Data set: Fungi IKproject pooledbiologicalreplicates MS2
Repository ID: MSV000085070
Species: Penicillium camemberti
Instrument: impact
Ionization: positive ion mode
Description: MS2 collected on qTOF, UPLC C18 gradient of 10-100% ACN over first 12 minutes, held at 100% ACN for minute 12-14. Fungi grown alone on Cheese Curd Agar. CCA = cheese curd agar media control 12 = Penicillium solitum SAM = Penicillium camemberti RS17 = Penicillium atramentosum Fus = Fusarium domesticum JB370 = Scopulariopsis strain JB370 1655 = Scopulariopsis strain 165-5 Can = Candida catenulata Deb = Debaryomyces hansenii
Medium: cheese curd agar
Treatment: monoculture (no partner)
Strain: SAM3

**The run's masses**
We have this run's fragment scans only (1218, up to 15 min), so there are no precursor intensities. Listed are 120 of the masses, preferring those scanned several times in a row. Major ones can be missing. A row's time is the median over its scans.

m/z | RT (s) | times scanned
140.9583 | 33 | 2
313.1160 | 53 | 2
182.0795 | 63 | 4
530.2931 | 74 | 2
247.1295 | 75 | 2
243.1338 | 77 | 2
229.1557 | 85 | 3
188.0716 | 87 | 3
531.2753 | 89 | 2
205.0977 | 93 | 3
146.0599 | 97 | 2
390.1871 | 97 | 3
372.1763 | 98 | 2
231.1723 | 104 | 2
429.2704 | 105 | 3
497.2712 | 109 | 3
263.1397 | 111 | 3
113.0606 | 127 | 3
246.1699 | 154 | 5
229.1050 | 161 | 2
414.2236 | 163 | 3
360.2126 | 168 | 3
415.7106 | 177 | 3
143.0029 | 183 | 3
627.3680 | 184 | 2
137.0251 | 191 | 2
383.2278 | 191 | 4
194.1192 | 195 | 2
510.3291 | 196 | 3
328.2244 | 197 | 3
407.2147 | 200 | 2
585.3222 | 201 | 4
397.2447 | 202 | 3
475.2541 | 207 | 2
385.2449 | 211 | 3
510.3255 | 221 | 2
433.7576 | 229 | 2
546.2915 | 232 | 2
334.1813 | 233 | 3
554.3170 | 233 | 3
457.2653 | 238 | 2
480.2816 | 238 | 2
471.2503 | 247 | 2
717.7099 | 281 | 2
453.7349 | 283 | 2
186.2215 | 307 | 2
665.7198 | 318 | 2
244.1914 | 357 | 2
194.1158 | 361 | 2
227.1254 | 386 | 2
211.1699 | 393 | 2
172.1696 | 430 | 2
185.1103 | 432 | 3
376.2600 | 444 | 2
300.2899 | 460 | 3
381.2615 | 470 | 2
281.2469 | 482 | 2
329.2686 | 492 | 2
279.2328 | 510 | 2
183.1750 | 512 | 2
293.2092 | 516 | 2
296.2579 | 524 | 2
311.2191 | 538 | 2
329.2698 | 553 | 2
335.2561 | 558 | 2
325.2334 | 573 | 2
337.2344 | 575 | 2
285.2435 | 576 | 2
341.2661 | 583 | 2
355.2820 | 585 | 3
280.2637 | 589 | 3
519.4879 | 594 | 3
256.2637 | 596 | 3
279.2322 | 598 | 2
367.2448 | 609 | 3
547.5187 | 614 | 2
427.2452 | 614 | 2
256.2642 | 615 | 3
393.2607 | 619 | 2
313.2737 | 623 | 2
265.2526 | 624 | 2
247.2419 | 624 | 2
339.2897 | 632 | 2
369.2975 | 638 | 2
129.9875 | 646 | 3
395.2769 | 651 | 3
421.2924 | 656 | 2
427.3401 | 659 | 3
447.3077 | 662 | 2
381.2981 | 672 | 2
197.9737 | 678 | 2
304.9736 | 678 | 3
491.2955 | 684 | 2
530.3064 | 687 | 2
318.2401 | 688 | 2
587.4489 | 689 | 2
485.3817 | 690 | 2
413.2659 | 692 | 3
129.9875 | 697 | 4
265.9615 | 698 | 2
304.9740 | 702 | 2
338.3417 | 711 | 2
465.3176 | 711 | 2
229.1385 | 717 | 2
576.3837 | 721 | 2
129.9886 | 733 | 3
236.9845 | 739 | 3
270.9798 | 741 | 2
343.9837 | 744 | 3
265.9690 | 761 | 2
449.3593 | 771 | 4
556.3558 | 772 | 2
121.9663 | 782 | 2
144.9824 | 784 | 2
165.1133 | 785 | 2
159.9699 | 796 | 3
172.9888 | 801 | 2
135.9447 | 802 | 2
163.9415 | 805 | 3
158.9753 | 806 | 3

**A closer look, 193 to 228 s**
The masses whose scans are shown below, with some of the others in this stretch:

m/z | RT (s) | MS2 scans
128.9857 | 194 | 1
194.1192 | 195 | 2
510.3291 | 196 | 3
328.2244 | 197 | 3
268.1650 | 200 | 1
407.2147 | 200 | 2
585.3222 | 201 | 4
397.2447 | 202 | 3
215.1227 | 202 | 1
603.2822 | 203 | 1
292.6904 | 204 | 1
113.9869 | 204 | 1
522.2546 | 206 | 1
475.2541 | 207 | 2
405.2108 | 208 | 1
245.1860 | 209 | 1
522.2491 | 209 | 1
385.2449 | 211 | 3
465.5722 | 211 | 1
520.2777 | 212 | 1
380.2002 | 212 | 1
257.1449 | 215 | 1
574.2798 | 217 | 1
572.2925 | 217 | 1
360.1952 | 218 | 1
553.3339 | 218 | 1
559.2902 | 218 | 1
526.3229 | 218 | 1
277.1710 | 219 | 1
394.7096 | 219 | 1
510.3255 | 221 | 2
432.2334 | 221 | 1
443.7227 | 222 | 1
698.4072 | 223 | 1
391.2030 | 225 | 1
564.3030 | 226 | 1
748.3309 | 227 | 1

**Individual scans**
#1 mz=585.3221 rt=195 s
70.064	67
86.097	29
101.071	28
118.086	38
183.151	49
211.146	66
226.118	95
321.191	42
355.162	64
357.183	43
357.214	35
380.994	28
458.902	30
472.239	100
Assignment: Ion formula probably C26H45N6O9+.
Peak formulas, by exact mass:
  86.097 C5H12N+
  101.071 C4H9N2O+
  118.086 C5H12NO2+
  211.146 C11H19N2O2+
  355.162 C15H23N4O6+
  472.239 C20H34N5O8+

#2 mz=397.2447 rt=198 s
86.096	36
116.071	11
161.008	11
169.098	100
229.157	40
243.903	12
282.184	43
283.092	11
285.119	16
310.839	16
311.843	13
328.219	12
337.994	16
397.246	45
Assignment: Ion formula probably C19H33N4O5+.
Peak formulas, by exact mass:
  116.071 C5H10NO2+
  161.008 C3H3N3O5+•
  169.098 C8H13N2O2+
  229.157 C14H19N3+•
  285.119 C11H17N4O5+
  397.246 C19H33N4O5+ precursor
Candidates for C19H32N4O5 [M+H]+, with the chance of each:
  CC(C)CNC(=O)C1NC1C(=O)NC(CC(C)C)C(=O)N1CCCC1C(=O)O, p=0.14
  CCC(C)C(NC(=O)C1NC1C(=O)NCC(C)C)C(=O)N1CCCC1C(=O)O, p=0.04
  other, p=0.82

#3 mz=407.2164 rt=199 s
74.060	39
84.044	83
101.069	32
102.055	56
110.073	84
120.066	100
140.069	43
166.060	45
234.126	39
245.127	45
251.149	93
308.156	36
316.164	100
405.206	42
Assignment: By mass alone: 120.066 C4H10NO3+, 102.055 C4H8NO2+, 74.060 C3H8NO+.

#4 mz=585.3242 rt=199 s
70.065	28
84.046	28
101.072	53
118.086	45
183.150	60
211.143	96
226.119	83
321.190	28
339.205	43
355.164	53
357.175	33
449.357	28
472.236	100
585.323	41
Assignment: Ion formula probably C26H45N6O9+.
Peak formulas, by exact mass:
  70.065 C4H8N+
  101.072 C4H9N2O+
  183.150 C10H19N2O+
  226.119 C10H16N3O3+
  355.164 C15H23N4O6+
  357.175 C10H25N6O8+
  472.236 C24H32N4O6+•
  585.323 C26H45N6O9+ precursor
Candidates for C26H44N6O9 [M+H]+, with the chance of each:
  CC(C)CC(NC(=O)C(CCC(N)=O)NC(=O)C1CCCN1C(=O)C(N)C(C)C)C(=O)NC(CCC(=O)O)C(=O)O, p=0.09
  CC(C)CC(N)C(=O)N1CCCC1C(=O)NC(CCC(N)=O)C(=O)NC(CCC(=O)O)C(=O)NC(C(=O)O)C(C)C (in silico), p=0.05
  other, p=0.86

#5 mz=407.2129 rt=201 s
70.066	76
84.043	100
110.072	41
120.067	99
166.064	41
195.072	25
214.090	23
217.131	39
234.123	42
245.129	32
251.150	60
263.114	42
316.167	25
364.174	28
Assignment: By mass alone: 120.067 C4H10NO3+, 70.066 C4H8N+. Possible markers: 70.066 (proline immonium).

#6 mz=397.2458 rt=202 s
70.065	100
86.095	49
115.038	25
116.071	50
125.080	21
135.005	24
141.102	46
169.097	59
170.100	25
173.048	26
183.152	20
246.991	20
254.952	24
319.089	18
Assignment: Ion formula probably C19H33N4O5+. A better scan would help confirm this.

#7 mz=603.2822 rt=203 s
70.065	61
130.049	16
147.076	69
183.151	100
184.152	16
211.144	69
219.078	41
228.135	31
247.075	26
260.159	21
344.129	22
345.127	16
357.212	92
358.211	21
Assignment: Likely formula C25H42N6O9S ([M+H]+, ion C25H43N6O9S+).
Peak formulas, by exact mass:
  70.065 C4H8N+
  183.151 C10H19N2O+
  211.144 C11H19N2O2+
  219.078 C11H11N2O3+
  228.135 C10H18N3O3+
  344.129 C14H22N3O5S+

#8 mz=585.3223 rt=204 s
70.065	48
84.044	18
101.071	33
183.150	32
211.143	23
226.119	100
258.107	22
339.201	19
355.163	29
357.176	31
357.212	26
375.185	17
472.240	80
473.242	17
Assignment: Likely formula C26H44N6O9 ([M+H]+, ion C26H45N6O9+).
Peak formulas, by exact mass:
  70.065 C4H8N+
  84.044 C4H6NO+
  101.071 C4H9N2O+
  183.150 C10H19N2O+
  211.143 C9H17N5O+•
  226.119 C10H16N3O3+
  355.163 C15H23N4O6+
  375.185 C10H27N6O9+
  472.240 C20H34N5O8+

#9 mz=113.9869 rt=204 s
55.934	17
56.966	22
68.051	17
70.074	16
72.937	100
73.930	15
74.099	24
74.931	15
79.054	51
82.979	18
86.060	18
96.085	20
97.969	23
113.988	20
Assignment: Unknown.

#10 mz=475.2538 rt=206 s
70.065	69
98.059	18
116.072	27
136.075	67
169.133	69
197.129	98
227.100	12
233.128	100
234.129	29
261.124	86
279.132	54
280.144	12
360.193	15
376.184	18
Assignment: Likely formula C24H34N4O6 ([M+H]+, ion C24H35N4O6+).
Peak formulas, by exact mass:
  70.065 C4H8N+
  116.072 C5H10NO2+
  136.075 C8H10NO+
  169.133 C9H17N2O+
  197.129 C10H17N2O2+
  227.100 C5H15N4O6+
  233.128 C13H17N2O2+
  261.124 C14H17N2O3+
  279.132 C9H19N4O6+
  280.144 C17H18N3O+
  360.193 C19H26N3O4+
Candidates for C24H34N4O6 [M+H]+, with the chance of each:
  CC(C)C(N)C(=O)N1CCCC1C(=O)NC(Cc1ccc(O)cc1)C(=O)N1CCCC1C(=O)O (in silico), p=0.23
  other, p=0.77

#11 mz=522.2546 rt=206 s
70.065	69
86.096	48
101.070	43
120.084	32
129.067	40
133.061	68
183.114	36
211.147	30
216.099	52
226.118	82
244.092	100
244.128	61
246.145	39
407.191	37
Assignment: By mass alone: 86.096 C5H12N+, 70.065 C4H8N+. Possible markers: 86.096 (leucine or isoleucine immonium), 70.065 (proline immonium).

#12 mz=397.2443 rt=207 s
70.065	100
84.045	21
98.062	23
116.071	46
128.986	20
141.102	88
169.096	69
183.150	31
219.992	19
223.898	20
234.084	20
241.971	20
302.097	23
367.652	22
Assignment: Ion formula probably C19H33N4O5+. Much of the strong signal is not assigned to this ion.

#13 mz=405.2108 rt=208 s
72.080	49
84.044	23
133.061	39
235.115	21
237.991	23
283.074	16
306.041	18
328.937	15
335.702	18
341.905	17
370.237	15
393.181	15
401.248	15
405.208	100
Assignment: By mass alone: 72.080 C4H10N+.

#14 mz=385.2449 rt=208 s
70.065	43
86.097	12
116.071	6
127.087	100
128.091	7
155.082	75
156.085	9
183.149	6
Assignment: Likely formula C18H32N4O5 ([M+H]+, ion C18H33N4O5+). Likely class: Polypeptides.
Peak formulas, by exact mass:
  70.065 C4H8N+
  86.097 C5H12N+
  116.071 C5H10NO2+
  127.087 C6H11N2O+
  155.082 C7H11N2O2+
  183.149 C10H19N2O+
Candidates for C18H32N4O5 [M+H]+, with the chance of each:
  CCC(C)C(NC(=O)C1CCCN1C(=O)CN)C(=O)NC(C(=O)O)C(C)C (in silico), p=0.13
  CC(C)CC(NC(=O)C1CCCN1C(=O)CN)C(=O)NC(C(=O)O)C(C)C (in silico), p=0.03
  other, p=0.84

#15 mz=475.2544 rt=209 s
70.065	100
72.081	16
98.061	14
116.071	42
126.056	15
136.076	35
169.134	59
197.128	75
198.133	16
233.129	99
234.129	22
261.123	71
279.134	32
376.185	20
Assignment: Likely formula C24H34N4O6 ([M+H]+, ion C24H35N4O6+).
Peak formulas, by exact mass:
  70.065 C4H8N+
  72.081 C4H10N+
  98.061 C5H8NO+
  116.071 C5H10NO2+
  126.056 C6H8NO2+
  136.076 C8H10NO+
  169.134 C9H17N2O+
  197.128 C10H17N2O2+
  233.129 C13H17N2O2+
  261.123 C14H17N2O3+
  279.134 C14H19N2O4+
Candidates for C24H34N4O6 [M+H]+, with the chance of each:
  CC(C)C(N)C(=O)N1CCCC1C(=O)NC(Cc1ccc(O)cc1)C(=O)N1CCCC1C(=O)O (in silico), p=0.22
  other, p=0.78

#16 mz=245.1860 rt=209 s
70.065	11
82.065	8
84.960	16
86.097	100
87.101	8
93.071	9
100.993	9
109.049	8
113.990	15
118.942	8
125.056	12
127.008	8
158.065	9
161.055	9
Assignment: Likely formula C12H24N2O3 ([M+H]+, ion C12H25N2O3+). Likely class: Carboxylic acids and derivatives.
Peak formulas, by exact mass:
  70.065 C4H8N+
  82.065 C5H8N+
  86.097 C5H12N+

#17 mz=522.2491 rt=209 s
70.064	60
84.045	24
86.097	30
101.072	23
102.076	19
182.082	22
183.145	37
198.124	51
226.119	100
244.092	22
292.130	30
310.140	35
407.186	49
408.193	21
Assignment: By mass alone: 101.072 C4H9N2O+, 86.097 C5H12N+, 84.045 C4H6NO+, 70.064 C4H8N+. Possible markers: 86.097 (leucine or isoleucine immonium), 84.045 (glutamate or glutamine fragment), 70.064 (proline immonium).

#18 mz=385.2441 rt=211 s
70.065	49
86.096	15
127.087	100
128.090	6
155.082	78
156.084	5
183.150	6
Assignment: Likely formula C18H32N4O5 ([M+H]+, ion C18H33N4O5+).
Peak formulas, by exact mass:
  70.065 C4H8N+
  86.096 C5H12N+
  127.087 C6H11N2O+
  155.082 C7H11N2O2+
  183.150 C10H19N2O+
Candidates for C18H32N4O5 [M+H]+, with the chance of each:
  CCC(C)C(NC(=O)C1CCCN1C(=O)CN)C(=O)NC(C(=O)O)C(C)C (in silico), p=0.13
  CC(C)CC(NC(=O)C1CCCN1C(=O)CN)C(=O)NC(C(=O)O)C(C)C (in silico), p=0.03
  other, p=0.84

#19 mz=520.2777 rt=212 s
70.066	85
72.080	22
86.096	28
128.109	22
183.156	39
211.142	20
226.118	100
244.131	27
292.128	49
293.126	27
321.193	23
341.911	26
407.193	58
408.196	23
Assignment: Ion formula probably C25H38N5O7+.
Peak formulas, by exact mass:
  70.066 C4H8N+
  72.080 C4H10N+
  86.096 C5H12N+
  211.142 C9H17N5O+•
  226.118 C10H16N3O3+
  244.131 C10H18N3O4+
  293.126 C13H17N4O4+
  407.193 C19H27N4O6+
Candidates for C25H37N5O7 [M+H]+, with the chance of each:
  CCC(C)C(NC(=O)C(Cc1ccc(O)cc1)NC(=O)C(CCC(N)=O)NC(=O)C1CCCN1)C(=O)O (in silico), p=0.04
  CC(C)CC(NC(=O)C(Cc1ccc(O)cc1)NC(=O)C1CCCN1C(=O)CNC(=O)C(C)N)C(=O)O, p=0.03
  CCC(C)C(N)C(=O)N1CCCC1C(=O)NC(CCC(N)=O)C(=O)NC(Cc1ccc(O)cc1)C(=O)O (in silico), p=0.03
  other, p=0.90

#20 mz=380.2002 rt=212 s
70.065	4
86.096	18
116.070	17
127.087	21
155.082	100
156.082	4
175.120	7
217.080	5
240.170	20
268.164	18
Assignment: By mass alone: 116.070 C5H10NO2+, 86.096 C5H12N+. Possible markers: 86.096 (leucine or isoleucine immonium). Formula candidates: C19H30N3O3S+ 0.22.

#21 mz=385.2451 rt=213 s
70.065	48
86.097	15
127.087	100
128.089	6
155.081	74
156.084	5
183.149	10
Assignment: Likely formula C18H32N4O5 ([M+H]+, ion C18H33N4O5+). Likely class: Polypeptides.
Peak formulas, by exact mass:
  70.065 C4H8N+
  86.097 C5H12N+
  127.087 C6H11N2O+
  155.081 C7H11N2O2+
  183.149 C10H19N2O+
Candidates for C18H32N4O5 [M+H]+, with the chance of each:
  CCC(C)C(NC(=O)C1CCCN1C(=O)CN)C(=O)NC(C(=O)O)C(C)C (in silico), p=0.13
  CC(C)CC(NC(=O)C1CCCN1C(=O)CN)C(=O)NC(C(=O)O)C(C)C (in silico), p=0.03
  other, p=0.84

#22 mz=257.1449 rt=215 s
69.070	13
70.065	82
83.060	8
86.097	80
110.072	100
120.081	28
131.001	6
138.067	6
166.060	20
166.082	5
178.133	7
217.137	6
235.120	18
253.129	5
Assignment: By mass alone: 120.081 C8H10N+, 86.097 C5H12N+, 70.065 C4H8N+. Possible markers: 120.081 (phenylalanine immonium), 86.097 (leucine or isoleucine immonium), 70.065 (proline immonium).

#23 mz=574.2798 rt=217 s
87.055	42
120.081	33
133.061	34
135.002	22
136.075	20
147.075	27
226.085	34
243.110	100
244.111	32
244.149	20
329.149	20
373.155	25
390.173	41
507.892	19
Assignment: By mass alone: 120.081 C8H10N+, 87.055 C3H7N2O+. Possible markers: 120.081 (phenylalanine immonium).

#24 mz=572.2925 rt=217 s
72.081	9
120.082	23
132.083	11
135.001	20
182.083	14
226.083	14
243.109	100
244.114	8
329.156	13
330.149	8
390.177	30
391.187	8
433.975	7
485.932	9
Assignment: By mass alone: 120.082 C8H10N+, 72.081 C4H10N+. Possible markers: 120.082 (phenylalanine immonium).

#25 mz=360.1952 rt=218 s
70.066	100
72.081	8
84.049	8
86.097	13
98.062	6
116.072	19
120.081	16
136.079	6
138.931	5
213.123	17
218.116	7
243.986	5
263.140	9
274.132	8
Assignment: By mass alone: 120.081 C8H10N+, 116.072 C5H10NO2+, 86.097 C5H12N+, 72.081 C4H10N+, 70.066 C4H8N+. Possible markers: 120.081 (phenylalanine immonium), 70.066 (proline immonium). Formula candidates: C16H30N3O4S+ 0.10.

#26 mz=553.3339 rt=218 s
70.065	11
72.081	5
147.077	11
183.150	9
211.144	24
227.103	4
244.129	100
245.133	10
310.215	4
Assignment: Tentatively CC(C)CC(N)C(=O)N1CCCC1C(=O)NC(C(=O)N1CCCC1C(=O)NC(CCC(N)=O)C(=O)O)C(C)C or a related isomer (C26H44N6O7, [M+H]+).
Peak formulas, by exact mass:
  70.065 C4H8N+
  72.081 C4H10N+
  147.077 C5H11N2O3+
  183.150 C10H19N2O+
  211.144 C11H19N2O2+
  244.129 C10H18N3O4+
  310.215 C16H28N3O3+

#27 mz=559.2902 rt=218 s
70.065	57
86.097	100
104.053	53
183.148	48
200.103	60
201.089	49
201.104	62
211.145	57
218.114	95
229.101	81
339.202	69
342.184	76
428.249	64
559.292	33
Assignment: Likely formula C24H42N6O7S ([M+H]+, ion C24H43N6O7S+).
Peak formulas, by exact mass:
  70.065 C4H8N+
  86.097 C5H12N+
  104.053 C4H10NS+
  200.103 C8H14N3O3+
  201.089 C9H9N6+
  201.104 C12H13N2O+
  211.145 C11H19N2O2+
  218.114 C8H16N3O4+
  559.292 C24H43N6O7S+ precursor
Candidates for C24H42N6O7S [M+H]+, with the chance of each:
  CCC(C)C(NC(=O)C1CCCN1C(=O)C(N)CCSC)C(=O)NC(CCC(N)=O)C(=O)NC(C)C(=O)O, p=0.29
  CSCCC(N)C(=O)N1CCCC1C(=O)NC(CC(C)C)C(=O)NC(CCC(N)=O)C(=O)NC(C)C(=O)O (in silico), p=0.05
  other, p=0.66

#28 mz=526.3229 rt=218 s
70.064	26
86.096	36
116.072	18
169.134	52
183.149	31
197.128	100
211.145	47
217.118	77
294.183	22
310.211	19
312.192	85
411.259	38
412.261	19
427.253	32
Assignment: Likely formula C25H43N5O7 ([M+H]+, ion C25H44N5O7+).
Peak formulas, by exact mass:
  70.064 C4H8N+
  86.096 C5H12N+
  116.072 C5H10NO2+
  169.134 C9H17N2O+
  183.149 C10H19N2O+
  211.145 C11H19N2O2+
  294.183 C15H24N3O3+
  312.192 C15H26N3O4+
  411.259 C20H35N4O5+

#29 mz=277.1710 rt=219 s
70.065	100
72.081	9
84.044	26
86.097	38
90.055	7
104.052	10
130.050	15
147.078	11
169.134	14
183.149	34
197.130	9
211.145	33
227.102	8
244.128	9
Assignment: By mass alone: 90.055 C3H8NO2+, 86.097 C5H12N+, 84.044 C4H6NO+, 72.081 C4H10N+, 70.065 C4H8N+. Possible markers: 86.097 (leucine or isoleucine immonium), 84.044 (glutamate or glutamine fragment), 70.065 (proline immonium).

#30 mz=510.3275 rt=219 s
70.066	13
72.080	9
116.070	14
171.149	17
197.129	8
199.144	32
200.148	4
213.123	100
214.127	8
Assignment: Tentatively CC(C)C(N)C(=O)NC(C(=O)NC(C(=O)N1CCCC1C(=O)N1CCCC1C(=O)O)C(C)C)C(C)C or a related isomer (C25H43N5O6, [M+H]+).
Peak formulas, by exact mass:
  70.066 C4H8N+
  72.080 C4H10N+
  116.070 C5H10NO2+
  197.129 C10H17N2O2+
  199.144 C10H19N2O2+
  213.123 C10H17N2O3+

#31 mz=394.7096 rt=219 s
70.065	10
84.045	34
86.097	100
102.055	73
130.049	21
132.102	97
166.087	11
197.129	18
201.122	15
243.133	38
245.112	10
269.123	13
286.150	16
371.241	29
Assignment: By mass alone: 102.055 C4H8NO2+, 86.097 C5H12N+, 84.045 C4H6NO+, 70.065 C4H8N+. Possible markers: 86.097 (leucine or isoleucine immonium), 84.045 (glutamate or glutamine fragment).

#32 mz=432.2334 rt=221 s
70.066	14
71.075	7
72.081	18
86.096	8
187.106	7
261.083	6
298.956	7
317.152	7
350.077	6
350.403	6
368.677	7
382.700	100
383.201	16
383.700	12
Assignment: By mass alone: 86.096 C5H12N+, 72.081 C4H10N+, 70.066 C4H8N+.

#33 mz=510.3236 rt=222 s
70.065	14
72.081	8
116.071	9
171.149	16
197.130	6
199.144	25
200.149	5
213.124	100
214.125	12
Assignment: By mass alone: 116.071 C5H10NO2+, 72.081 C4H10N+, 70.065 C4H8N+.

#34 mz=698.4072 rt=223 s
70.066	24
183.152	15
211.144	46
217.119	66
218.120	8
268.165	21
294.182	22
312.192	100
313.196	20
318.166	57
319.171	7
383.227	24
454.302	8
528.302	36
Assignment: Likely formula C32H55N7O10 ([M+H]+, ion C32H56N7O10+).
Peak formulas, by exact mass:
  70.066 C4H8N+
  211.144 C11H19N2O2+
  217.119 C9H17N2O4+
  294.182 C15H24N3O3+

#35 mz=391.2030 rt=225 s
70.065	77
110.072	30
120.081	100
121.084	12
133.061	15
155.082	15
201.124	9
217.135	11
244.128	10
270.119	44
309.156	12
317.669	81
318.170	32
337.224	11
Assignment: By mass alone: 120.081 C8H10N+, 70.065 C4H8N+. Possible markers: 120.081 (phenylalanine immonium), 70.065 (proline immonium).

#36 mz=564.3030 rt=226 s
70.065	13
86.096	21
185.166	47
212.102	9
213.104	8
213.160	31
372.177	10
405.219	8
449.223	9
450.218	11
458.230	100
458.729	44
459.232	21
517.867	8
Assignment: Ion formula probably C27H42N5O8+. Another ion of the same compound would help confirm this.
Peak formulas, by exact mass:
  70.065 C4H8N+
  86.096 C5H12N+
  185.166 C10H21N2O+
  212.102 C9H14N3O3+
  213.104 C13H13N2O+
  213.160 C11H21N2O2+
  372.177 C16H26N3O7+
  405.219 C25H29N2O3+
  450.218 C26H30N2O5+•
  458.230 C24H32N3O6+

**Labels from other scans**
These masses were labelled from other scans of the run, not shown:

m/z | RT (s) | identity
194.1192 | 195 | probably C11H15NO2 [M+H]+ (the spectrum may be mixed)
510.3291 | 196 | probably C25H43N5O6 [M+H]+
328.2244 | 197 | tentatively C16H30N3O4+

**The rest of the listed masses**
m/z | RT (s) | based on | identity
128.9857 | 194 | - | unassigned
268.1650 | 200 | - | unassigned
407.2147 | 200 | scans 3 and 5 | unassigned
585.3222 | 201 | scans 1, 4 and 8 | probably C26H44N6O9 [M+H]+
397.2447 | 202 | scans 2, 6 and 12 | tentatively C19H33N4O5+
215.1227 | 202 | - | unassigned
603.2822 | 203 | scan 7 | probably C25H42N6O9S [M+H]+
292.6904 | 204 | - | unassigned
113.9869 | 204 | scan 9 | unassigned
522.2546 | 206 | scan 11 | unassigned
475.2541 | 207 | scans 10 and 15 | probably C24H34N4O6 [M+H]+
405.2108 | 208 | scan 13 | unassigned
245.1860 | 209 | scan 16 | probably C12H24N2O3 [M+H]+
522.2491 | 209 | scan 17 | unassigned
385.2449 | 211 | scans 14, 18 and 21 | probably C18H32N4O5 [M+H]+
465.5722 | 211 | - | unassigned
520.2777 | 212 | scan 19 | tentatively C25H38N5O7+
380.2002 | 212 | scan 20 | unassigned
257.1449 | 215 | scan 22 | unassigned
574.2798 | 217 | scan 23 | unassigned
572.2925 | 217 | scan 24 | unassigned
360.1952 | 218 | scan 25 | unassigned
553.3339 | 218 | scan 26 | tentatively CC(C)CC(N)C(=O)N1CCCC1C(=O)NC(C(=O)N1CCCC1C(=O)NC(CCC(N)=O)C(=O)O)C(C)C or an isomer, C26H44N6O7 [M+H]+
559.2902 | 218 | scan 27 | probably C24H42N6O7S [M+H]+
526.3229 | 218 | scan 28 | probably C25H43N5O7 [M+H]+
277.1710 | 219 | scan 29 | unassigned
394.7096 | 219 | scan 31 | unassigned
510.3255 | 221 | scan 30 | tentatively CC(C)C(N)C(=O)NC(C(=O)NC(C(=O)N1CCCC1C(=O)N1CCCC1C(=O)O)C(C)C)C(C)C or an isomer, C25H43N5O6 [M+H]+
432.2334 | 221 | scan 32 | unassigned
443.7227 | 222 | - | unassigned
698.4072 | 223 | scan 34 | probably C32H55N7O10 [M+H]+
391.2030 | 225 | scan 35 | unassigned
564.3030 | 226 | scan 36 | tentatively C27H42N5O8+
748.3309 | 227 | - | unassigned